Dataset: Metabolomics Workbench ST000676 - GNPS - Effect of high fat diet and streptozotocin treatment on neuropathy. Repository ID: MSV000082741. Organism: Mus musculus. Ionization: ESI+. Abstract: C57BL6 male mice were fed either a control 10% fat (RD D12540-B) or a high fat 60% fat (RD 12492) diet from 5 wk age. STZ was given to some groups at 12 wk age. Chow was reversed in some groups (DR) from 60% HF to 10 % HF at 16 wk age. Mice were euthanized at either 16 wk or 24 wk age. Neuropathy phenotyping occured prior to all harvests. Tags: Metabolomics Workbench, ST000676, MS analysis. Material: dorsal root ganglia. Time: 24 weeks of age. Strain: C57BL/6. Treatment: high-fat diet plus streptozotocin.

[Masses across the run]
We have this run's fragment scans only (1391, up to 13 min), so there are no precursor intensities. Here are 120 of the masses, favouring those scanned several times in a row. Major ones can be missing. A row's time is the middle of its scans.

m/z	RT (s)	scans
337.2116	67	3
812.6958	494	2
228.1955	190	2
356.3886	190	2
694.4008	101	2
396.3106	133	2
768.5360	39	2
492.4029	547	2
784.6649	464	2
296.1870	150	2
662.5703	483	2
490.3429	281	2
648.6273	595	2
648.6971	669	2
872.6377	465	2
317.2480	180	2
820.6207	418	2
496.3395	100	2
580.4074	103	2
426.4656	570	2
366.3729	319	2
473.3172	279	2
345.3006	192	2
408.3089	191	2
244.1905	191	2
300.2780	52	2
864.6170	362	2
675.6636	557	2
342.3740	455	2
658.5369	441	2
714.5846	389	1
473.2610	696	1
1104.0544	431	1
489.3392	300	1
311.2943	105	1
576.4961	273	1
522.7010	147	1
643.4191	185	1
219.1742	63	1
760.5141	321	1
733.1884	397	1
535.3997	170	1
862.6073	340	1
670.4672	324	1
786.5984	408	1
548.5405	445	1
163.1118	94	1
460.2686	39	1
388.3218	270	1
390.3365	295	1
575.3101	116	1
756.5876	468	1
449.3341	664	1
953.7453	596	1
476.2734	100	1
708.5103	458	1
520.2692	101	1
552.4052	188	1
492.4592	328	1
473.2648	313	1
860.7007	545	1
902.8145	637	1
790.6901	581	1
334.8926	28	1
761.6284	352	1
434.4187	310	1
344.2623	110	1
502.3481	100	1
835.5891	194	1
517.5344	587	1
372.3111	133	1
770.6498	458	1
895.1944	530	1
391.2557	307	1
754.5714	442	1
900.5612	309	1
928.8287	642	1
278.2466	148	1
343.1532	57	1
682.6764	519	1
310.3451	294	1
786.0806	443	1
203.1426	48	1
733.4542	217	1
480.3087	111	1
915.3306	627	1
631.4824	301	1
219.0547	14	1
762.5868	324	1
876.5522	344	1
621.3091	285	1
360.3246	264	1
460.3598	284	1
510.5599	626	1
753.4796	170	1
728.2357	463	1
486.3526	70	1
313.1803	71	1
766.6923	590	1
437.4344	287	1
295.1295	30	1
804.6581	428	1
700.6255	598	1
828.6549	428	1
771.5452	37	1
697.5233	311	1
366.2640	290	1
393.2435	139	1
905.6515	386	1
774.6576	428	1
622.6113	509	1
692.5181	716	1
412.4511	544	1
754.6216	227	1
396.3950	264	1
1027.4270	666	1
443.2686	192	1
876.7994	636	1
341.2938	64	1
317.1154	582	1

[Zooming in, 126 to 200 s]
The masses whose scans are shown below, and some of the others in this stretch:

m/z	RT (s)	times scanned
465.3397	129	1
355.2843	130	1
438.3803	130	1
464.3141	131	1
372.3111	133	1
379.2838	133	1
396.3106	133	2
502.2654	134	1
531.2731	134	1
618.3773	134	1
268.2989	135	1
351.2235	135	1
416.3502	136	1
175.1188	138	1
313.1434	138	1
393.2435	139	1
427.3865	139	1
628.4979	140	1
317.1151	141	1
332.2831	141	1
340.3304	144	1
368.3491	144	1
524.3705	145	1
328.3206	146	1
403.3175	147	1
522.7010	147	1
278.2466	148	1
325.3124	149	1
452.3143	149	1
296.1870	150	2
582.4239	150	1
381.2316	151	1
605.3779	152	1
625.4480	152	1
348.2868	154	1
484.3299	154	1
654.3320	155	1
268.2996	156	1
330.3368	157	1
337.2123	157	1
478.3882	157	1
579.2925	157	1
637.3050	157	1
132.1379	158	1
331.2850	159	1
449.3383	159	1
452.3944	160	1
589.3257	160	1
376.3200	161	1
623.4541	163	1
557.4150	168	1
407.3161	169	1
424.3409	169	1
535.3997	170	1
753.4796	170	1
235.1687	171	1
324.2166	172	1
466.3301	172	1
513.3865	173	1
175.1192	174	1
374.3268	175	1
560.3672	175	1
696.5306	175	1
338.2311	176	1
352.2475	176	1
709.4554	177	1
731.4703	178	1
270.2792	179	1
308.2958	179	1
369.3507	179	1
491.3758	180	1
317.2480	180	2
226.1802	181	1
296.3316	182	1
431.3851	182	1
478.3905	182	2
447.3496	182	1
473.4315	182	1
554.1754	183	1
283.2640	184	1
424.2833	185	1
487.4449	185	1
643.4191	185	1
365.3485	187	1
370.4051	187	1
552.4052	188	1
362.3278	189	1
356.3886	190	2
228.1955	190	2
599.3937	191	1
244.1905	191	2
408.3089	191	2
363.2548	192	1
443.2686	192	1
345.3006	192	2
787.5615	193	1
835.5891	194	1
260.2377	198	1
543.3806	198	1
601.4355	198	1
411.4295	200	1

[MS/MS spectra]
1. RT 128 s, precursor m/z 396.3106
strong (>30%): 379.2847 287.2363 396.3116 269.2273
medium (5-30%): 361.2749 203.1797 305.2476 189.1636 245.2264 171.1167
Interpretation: Tentatively the lipid MG 20:4 (C23H38O4, [M+NH4]+).
Annotated peaks:
- 171.1167 C13H15+
- 189.1636 C14H21+
- 203.1797 C15H23+
- 245.2264 C18H29+
- 269.2273 C20H29+
- 287.2363 C20H31O+
- 305.2476 C20H33O2+ loss of C3H9NO2
- 361.2749 C23H37O3+ loss of H2O + NH3
- 379.2847 C23H39O4+ loss of NH3
- 396.3116 C23H42NO4+ precursor

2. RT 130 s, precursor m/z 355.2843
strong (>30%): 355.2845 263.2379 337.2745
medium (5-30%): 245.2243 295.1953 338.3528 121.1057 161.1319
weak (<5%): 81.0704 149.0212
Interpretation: Likely the lipid MG 18:2 (C21H38O4, [M+H]+). This scan alone may not settle the call.
Annotated peaks:
- 81.0704 C6H9+
- 161.1319 C12H17+
- 263.2379 C18H31O+ loss of C3H8O3
- 337.2745 C21H37O3+ loss of H2O
- 355.2845 C21H39O4+ precursor

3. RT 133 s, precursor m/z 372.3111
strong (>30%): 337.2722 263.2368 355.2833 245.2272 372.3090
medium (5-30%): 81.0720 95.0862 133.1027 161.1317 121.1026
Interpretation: Appears at about the same time as scan 2, and the two masses fit one molecule, C21H38O4, as [M+H]+ there and [M+NH4]+ here. Lipid MG 18:2 (C21H38O4, [M+NH4]+); chains and positions are not fixed.
Annotated peaks:
- 95.0862 C7H11+
- 161.1317 C12H17+
- 245.2272 C18H29+
- 263.2368 C18H31O+
- 337.2722 C21H37O3+ loss of H2O + NH3
- 355.2833 C21H39O4+ loss of NH3
- 372.3090 C21H42NO4+ precursor

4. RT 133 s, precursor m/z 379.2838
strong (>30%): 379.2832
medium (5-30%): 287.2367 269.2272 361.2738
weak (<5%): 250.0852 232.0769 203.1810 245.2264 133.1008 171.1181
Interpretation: Comes out with scan 1, and together they fit one molecule, C23H38O4, as [M+NH4]+ there and [M+H]+ here. The ion is then C23H39O4+.
Annotated peaks:
- 133.1008 C10H13+
- 171.1181 C13H15+
- 203.1810 C15H23+
- 245.2264 C18H29+
- 269.2272 C20H29+
- 287.2367 C20H31O+ loss of C3H8O3
- 361.2738 C23H37O3+ loss of H2O
- 379.2832 C23H39O4+ precursor

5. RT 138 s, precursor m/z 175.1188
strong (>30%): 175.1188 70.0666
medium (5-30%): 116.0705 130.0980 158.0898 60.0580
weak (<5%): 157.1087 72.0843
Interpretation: [M+H]+, C6H14N4O2, N=C(N)NCCCC(N)C(=O)O, Arginine [level 2].
Annotated peaks:
- 116.0705 C5H10NO2+ (piece *CCCC(N)C(=O)O)
- 130.0980 C5H12N3O+ loss of CH3NO
- 157.1087 C6H13N4O+ loss of H2O
- 175.1188 C6H15N4O2+ precursor

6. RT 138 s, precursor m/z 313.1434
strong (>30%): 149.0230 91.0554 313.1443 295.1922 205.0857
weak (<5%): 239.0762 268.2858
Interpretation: The ion is C19H21O4+. Class: Benzene and substituted derivatives. May be an in-source fragment.
Annotated peaks:
- 91.0554 C7H7+
- 149.0230 C8H5O3+
- 205.0857 C12H13O3+
- 313.1443 C19H21O4+ precursor

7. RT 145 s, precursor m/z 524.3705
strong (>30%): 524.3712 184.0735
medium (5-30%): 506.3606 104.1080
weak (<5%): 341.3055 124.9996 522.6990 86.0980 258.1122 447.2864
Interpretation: lysophosphatidylcholine; LPC 18:0; C26H54NO7P; [M+H]+.
Annotated peaks:
- 104.1080 C5H14NO+
- 124.9996 C2H6O4P+
- 184.0735 C5H15NO4P+
- 341.3055 C21H41O3+
- 506.3606 C26H53NO6P+ loss of H2O
- 524.3712 C26H55NO7P+ precursor

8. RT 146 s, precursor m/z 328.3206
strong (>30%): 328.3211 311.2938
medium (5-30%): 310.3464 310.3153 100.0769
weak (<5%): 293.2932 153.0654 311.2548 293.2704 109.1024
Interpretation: The ion is C20H42NO2+.
Annotated peaks:
- 100.0769 C5H10NO+
- 109.1024 C8H13+
- 311.2938 C20H39O2+ loss of NH3
- 328.3211 C20H42NO2+ precursor

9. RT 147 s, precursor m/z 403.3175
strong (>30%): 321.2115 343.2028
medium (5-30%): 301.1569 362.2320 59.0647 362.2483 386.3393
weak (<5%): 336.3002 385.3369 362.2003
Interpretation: Tentative composition C24H44NaO3+. Another ion of the same compound would help confirm this.

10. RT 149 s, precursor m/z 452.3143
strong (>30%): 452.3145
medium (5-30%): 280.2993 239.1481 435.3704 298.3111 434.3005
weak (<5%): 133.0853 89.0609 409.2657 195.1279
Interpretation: Lipid LPE O-17:1 (C22H46NO6P, [M+H]+); chains and positions are not fixed.
Annotated peaks:
- 280.2993 C19H38N+
- 298.3111 C19H40NO+
- 434.3005 C22H45NO5P+ loss of H2O
- 452.3145 C22H47NO6P+ precursor

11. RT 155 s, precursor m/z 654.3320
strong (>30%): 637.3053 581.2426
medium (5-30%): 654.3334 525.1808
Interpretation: [M+NH4]+ of C33H50O8P2; best candidate, uncertain: CC(C)(C)c1ccc(OP2(=O)OCC3(CO2)COP(=O)(Oc2ccc(C(C)(C)C)cc2C(C)(C)C)OC3)c(C(C)(C)C)c1.
Structure candidates for C33H50O8P2 [M+NH4]+, most likely first:
- 55% CC(C)(C)c1ccc(OP2(=O)OCC3(CO2)COP(=O)(Oc2ccc(C(C)(C)C)cc2C(C)(C)C)OC3)c(C(C)(C)C)c1
- 45% none of these
Annotated peaks:
- 525.1808 C25H35O8P2+
- 581.2426 C29H43O8P2+ loss of C4H11N
- 637.3053 C33H51O8P2+ loss of NH3
- 654.3334 C33H54NO8P2+ precursor

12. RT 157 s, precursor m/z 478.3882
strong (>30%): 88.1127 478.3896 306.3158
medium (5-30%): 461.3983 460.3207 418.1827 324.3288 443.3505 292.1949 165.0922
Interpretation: Tentative composition C29H52NO4+.
Annotated peaks:
- 88.1127 C5H14N+
- 165.0922 C10H13O2+
- 306.3158 C21H40N+
- 324.3288 C21H42NO+
- 443.3505 C29H47O3+ loss of H2O + NH3
- 478.3896 C29H52NO4+ precursor

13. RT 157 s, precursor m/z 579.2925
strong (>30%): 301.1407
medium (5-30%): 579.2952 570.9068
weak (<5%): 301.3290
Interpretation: Tentative composition C32H44NaO8+. This scan alone may not settle the call.
Annotated peaks:
- 301.1407 C16H22NaO4+
- 579.2952 C32H44NaO8+ precursor

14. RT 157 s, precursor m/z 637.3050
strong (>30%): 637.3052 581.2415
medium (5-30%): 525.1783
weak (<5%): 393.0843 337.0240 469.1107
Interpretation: Comes out with scan 11, and the two masses fit one molecule, C33H50O8P2, as [M+NH4]+ there and [M+H]+ here. So this ion is probably C33H51O8P2+.
Annotated peaks:
- 393.0843 C15H23O8P2+
- 525.1783 C25H35O8P2+
- 581.2415 C29H43O8P2+ loss of C4H8
- 637.3052 C33H51O8P2+ precursor

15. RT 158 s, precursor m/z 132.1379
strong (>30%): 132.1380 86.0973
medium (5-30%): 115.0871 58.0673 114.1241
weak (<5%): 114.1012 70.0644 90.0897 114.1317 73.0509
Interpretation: Losses from the precursor: C2H6O to 86.0973. Low-mass fragments fit 86.0973 C5H12N+. Often a marker: 86.0973 (leucine or isoleucine immonium); isomers are possible. No confident formula. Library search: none.

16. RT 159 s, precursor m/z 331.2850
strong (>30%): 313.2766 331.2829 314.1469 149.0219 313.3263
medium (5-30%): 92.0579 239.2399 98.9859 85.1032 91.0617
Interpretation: Tentative composition C19H39O4+. This scan alone may not settle the call.

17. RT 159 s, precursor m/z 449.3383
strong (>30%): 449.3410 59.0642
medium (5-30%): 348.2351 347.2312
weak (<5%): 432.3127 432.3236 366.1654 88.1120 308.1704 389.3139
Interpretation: Losses from the precursor: NH3 to 432.3127. Low-mass fragments fit 88.1120 C5H14N+. No confident formula. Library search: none.

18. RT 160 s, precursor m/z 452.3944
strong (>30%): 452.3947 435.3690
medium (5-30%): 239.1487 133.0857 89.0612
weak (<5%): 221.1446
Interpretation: [M+NH4]+ of C24H50O6; a weak lead is CCCCCCCCCCCCCCOCCOCCOCCOCCOCCO or something close to it. Class: Organooxygen compounds.
Annotated peaks:
- 239.1487 C10H23O6+
- 435.3690 C24H51O6+ loss of NH3
- 452.3947 C24H54NO6+ precursor

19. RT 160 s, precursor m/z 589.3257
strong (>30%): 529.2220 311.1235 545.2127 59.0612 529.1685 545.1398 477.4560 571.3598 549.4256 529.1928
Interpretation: Tentative composition C35H45N2O6+. Another ion of the same compound would help confirm this.

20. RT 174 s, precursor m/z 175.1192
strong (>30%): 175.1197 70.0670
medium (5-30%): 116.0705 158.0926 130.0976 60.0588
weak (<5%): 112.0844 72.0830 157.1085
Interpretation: Arginine, C6H14N4O2, [M+H]+, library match (level 2). SMILES N=C(N)NCCCC(N)C(=O)O.
Annotated peaks:
- 116.0705 C5H10NO2+ (piece *CCCC(N)C(=O)O)
- 130.0976 C5H12N3O+ loss of CH3NO
- 157.1085 C6H13N4O+ loss of H2O
- 158.0926 C6H12N3O2+ loss of NH3
- 175.1197 C6H15N4O2+ precursor

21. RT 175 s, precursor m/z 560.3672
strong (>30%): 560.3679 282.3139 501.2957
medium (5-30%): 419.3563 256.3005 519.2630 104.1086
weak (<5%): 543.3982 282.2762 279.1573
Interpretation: Tentative composition C27H56NNaO7P+.
Annotated peaks:
- 256.3005 C17H38N+
- 282.3139 C19H40N+
- 501.2957 C24H47NaO7P+ loss of C3H9N
- 560.3679 C27H56NNaO7P+ precursor

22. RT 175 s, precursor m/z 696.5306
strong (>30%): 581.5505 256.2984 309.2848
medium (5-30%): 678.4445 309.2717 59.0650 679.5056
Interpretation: Tentative composition C37H77NO8P+. The selected precursor is its M+2 isotope peak.

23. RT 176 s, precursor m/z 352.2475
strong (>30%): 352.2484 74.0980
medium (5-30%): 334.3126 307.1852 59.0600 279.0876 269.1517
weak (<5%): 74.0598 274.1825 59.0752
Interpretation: The ion is C20H34NO4+. This scan alone may not settle the call.

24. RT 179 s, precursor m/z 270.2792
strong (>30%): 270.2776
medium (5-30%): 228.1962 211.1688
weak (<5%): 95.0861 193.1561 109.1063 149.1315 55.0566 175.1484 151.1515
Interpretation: Tentative composition C17H36NO+. This spectrum alone may not be enough to confirm it.

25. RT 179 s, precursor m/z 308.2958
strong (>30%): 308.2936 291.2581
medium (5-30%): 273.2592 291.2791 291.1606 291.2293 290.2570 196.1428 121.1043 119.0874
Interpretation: Tentative composition C20H38NO+. This scan alone may not settle the call.

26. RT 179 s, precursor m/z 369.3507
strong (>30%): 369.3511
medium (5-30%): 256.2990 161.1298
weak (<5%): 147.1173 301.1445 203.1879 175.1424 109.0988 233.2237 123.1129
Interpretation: The ion is C27H45+.

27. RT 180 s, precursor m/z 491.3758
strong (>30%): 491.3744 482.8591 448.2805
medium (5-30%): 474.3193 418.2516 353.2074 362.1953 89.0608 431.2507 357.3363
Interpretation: Low-mass fragments fit 89.0608 C4H9O2+. No confident formula. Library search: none.

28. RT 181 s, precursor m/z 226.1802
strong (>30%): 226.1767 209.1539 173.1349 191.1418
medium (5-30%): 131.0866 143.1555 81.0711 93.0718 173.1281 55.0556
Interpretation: Losses from the precursor: NH3 to 209.1539. Low-mass fragments fit 81.0711 C6H9+. No confident formula. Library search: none.

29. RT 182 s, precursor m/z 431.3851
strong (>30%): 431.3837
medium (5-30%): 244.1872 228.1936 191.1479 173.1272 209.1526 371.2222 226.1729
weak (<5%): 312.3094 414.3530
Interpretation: No confident formula. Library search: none.

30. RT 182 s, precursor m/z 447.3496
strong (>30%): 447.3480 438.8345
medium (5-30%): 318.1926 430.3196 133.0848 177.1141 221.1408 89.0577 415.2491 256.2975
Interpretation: Tentative composition C28H47O4+. This scan alone may not settle the call.

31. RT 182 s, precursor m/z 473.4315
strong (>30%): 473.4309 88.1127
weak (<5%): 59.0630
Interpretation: Low-mass fragments fit 88.1127 C5H14N+. Tentative formulas, best first: C27H57N2O4+, score 0.14. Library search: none.

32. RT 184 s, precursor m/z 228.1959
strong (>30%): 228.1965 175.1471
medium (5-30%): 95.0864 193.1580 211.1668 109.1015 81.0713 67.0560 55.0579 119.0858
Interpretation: The ion is C13H26NO2+. Class: Fatty Acyls.
Annotated peaks:
- 95.0864 C7H11+
- 109.1015 C8H13+
- 119.0858 C9H11+
- 175.1471 C13H19+ loss of 2 H2O + NH3
- 193.1580 C13H21O+ loss of H2O + NH3
- 228.1965 C13H26NO2+ precursor

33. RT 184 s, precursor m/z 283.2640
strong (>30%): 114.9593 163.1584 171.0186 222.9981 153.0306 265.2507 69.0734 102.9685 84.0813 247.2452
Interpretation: Losses from the precursor: 2 H2O to 247.2452. No confident formula. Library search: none.

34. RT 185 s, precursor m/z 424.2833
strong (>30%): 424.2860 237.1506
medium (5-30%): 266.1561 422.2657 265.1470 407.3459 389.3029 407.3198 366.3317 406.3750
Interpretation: Tentative composition C27H38NO3+.
Annotated peaks:
- 237.1506 C17H19N+•
- 265.1470 C18H19NO+•
- 266.1561 C18H20NO+
- 424.2860 C27H38NO3+ precursor

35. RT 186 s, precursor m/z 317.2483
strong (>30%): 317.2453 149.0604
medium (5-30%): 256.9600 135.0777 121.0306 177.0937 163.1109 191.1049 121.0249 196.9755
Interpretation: Tentative composition C21H33O2+. This scan alone may not settle the call.

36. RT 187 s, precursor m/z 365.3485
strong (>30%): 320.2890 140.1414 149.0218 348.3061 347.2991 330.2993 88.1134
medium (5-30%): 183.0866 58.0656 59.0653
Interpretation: Low-mass fragments fit 88.1134 C5H14N+, 58.0656 C3H8N+. No confident formula. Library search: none.

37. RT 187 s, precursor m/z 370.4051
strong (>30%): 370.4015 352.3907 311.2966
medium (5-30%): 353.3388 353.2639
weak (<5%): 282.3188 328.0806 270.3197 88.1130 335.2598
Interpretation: Low-mass fragments fit 88.1130 C5H14N+. No confident formula. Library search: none.

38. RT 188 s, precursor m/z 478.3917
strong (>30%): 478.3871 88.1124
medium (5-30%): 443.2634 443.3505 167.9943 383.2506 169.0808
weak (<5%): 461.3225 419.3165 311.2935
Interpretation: The ion is C29H52NO4+. This scan alone may not settle the call.
Annotated peaks:
- 88.1124 C5H14N+
- 419.3165 C26H43O4+ loss of C3H9N
- 443.3505 C29H47O3+ loss of H2O + NH3
- 478.3871 C29H52NO4+ precursor

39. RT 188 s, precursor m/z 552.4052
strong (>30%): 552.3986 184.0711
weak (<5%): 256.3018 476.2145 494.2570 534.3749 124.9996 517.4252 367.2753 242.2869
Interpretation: The ion is C28H59NO7P+. This scan alone may not settle the call.

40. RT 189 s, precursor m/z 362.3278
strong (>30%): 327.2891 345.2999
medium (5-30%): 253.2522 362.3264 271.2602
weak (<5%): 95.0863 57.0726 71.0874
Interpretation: Likely the lipid MG 17:0 (C20H40O4, [M+NH4]+).
Annotated peaks:
- 95.0863 C7H11+
- 253.2522 C17H33O+
- 327.2891 C20H39O3+ loss of H2O + NH3
- 345.2999 C20H41O4+ loss of NH3
- 362.3264 C20H44NO4+ precursor

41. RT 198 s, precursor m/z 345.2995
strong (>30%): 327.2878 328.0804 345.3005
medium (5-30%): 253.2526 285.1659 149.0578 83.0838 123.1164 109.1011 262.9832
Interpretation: Comes out with scan 40, and the two masses fit one molecule, C20H40O4, as [M+NH4]+ there and [M+H]+ here. Tentatively the lipid MG 17:0 (C20H40O4, [M+H]+). This scan alone may not settle the call.
Annotated peaks:
- 109.1011 C8H13+
- 123.1164 C9H15+
- 253.2526 C17H33O+ loss of C3H8O3
- 327.2878 C20H39O3+ loss of H2O
- 345.3005 C20H41O4+ precursor

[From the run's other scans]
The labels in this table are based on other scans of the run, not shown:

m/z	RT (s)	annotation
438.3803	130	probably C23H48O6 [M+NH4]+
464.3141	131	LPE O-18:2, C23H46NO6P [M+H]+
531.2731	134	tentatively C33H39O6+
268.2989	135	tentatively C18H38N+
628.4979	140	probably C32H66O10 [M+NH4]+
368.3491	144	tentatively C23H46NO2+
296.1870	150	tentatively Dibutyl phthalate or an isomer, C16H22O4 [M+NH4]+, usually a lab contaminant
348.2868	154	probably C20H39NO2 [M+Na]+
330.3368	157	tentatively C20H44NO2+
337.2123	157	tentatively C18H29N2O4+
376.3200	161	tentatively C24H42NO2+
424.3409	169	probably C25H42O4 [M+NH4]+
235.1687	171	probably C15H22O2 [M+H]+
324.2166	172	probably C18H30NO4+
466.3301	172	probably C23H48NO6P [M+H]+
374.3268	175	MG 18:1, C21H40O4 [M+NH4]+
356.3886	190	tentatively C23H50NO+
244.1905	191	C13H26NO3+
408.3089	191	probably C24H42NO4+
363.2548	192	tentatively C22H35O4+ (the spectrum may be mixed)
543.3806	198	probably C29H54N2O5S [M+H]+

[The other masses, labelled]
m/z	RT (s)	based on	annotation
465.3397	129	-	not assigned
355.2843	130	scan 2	likely MG 18:2, C21H38O4 [M+H]+
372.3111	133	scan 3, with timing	probably [M+NH4]+ of the molecule that gives 355.2843 (likely MG 18:2)
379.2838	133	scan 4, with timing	probably [M+H]+ of the molecule that gives 396.3106 (tentatively MG 20:4)
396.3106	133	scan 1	tentatively MG 20:4, C23H38O4 [M+NH4]+
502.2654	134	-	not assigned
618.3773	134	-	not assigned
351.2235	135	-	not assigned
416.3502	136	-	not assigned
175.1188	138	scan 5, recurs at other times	putatively Arginine, C6H14N4O2 [M+H]+ (perhaps background, or a peak's tail)
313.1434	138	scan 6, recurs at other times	C19H21O4+ (perhaps background, or a peak's tail)
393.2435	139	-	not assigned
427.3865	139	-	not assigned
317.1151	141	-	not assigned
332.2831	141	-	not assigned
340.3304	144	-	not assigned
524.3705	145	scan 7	LPC 18:0, C26H54NO7P [M+H]+
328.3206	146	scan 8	C20H42NO2+
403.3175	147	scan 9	tentatively C24H44NaO3+
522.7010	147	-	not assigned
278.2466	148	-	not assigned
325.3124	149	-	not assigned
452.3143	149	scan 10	LPE O-17:1, C22H46NO6P [M+H]+
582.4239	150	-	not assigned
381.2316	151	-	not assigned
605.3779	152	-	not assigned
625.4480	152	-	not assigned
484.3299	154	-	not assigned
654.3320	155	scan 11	tentatively CC(C)(C)c1ccc(OP2(=O)OCC3(CO2)COP(=O)(Oc2ccc(C(C)(C)C)cc2C(C)(C)C)OC3)c(C(C)(C)C)c1, C33H50O8P2 [M+NH4]+, usually a lab contaminant
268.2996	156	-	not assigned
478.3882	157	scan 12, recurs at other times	tentatively C29H52NO4+ (perhaps background, or a peak's tail)
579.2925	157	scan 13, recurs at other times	tentatively C32H44NaO8+ (perhaps background, or a peak's tail)
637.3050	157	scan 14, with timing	probably [M+H]+ of the molecule that gives 654.3320 (C33H50O8P2), usually a lab contaminant
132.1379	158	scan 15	not assigned
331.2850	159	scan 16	tentatively C19H39O4+
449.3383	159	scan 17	not assigned
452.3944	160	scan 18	tentatively CCCCCCCCCCCCCCOCCOCCOCCOCCOCCO or an isomer, C24H50O6 [M+NH4]+, usually a lab contaminant
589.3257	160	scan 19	tentatively C35H45N2O6+
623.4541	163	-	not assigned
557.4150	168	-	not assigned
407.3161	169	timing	probably [M+H]+ of the molecule that gives 424.3409 (C25H42O4)
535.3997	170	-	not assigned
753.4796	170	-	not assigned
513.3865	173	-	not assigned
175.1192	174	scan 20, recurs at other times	putatively Arginine, C6H14N4O2 [M+H]+ (perhaps background, or a peak's tail)
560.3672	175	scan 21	tentatively C27H56NNaO7P+
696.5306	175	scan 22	perhaps an isotope peak of C37H77NO8P+
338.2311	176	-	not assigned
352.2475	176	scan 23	probably C20H34NO4+
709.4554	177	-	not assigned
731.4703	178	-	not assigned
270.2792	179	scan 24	tentatively C17H36NO+
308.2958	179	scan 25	tentatively C20H38NO+
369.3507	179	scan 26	probably C27H45+
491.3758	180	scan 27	not assigned
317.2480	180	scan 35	tentatively C21H33O2+
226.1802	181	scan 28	not assigned
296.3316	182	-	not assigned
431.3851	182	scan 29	not assigned
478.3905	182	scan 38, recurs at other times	probably C29H52NO4+ (perhaps background, or a peak's tail)
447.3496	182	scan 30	tentatively C28H47O4+
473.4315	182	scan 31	not assigned
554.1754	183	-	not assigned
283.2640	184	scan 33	not assigned
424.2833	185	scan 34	tentatively C27H38NO3+
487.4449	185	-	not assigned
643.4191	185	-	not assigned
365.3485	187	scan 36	not assigned
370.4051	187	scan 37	not assigned
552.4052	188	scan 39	probably C28H59NO7P+
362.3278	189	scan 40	likely MG 17:0, C20H40O4 [M+NH4]+
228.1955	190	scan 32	C13H26NO2+
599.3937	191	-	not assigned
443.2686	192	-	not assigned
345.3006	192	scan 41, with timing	probably [M+H]+ of the molecule that gives 362.3278 (likely MG 17:0)
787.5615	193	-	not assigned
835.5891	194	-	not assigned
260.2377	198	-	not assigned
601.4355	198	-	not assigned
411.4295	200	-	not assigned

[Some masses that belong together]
- At 130 s, 2 masses probably come from one molecule, likely MG 18:2 (C21H38O4): 355.2843 [M+H]+ and 372.3111 [M+NH4]+.
- At 133 s, 2 masses probably come from one molecule, tentatively MG 20:4 (C23H38O4): 396.3106 [M+NH4]+ and 379.2838 [M+H]+.
- At 155 s, 2 masses probably come from one molecule, tentatively CC(C)(C)c1ccc(OP2(=O)OCC3(CO2)COP(=O)(Oc2ccc(C(C)(C)C)cc2C(C)(C)C)OC3)c(C(C)(C)C)c1 (C33H50O8P2), usually a lab contaminant: 654.3320 [M+NH4]+ and 637.3050 [M+H]+.
- At 169 s, 2 masses probably come from one molecule, C25H42O4: 424.3409 [M+NH4]+ and 407.3161 [M+H]+.
- At 189 s, 2 masses probably come from one molecule, likely MG 17:0 (C20H40O4): 362.3278 [M+NH4]+ and 345.3006 [M+H]+.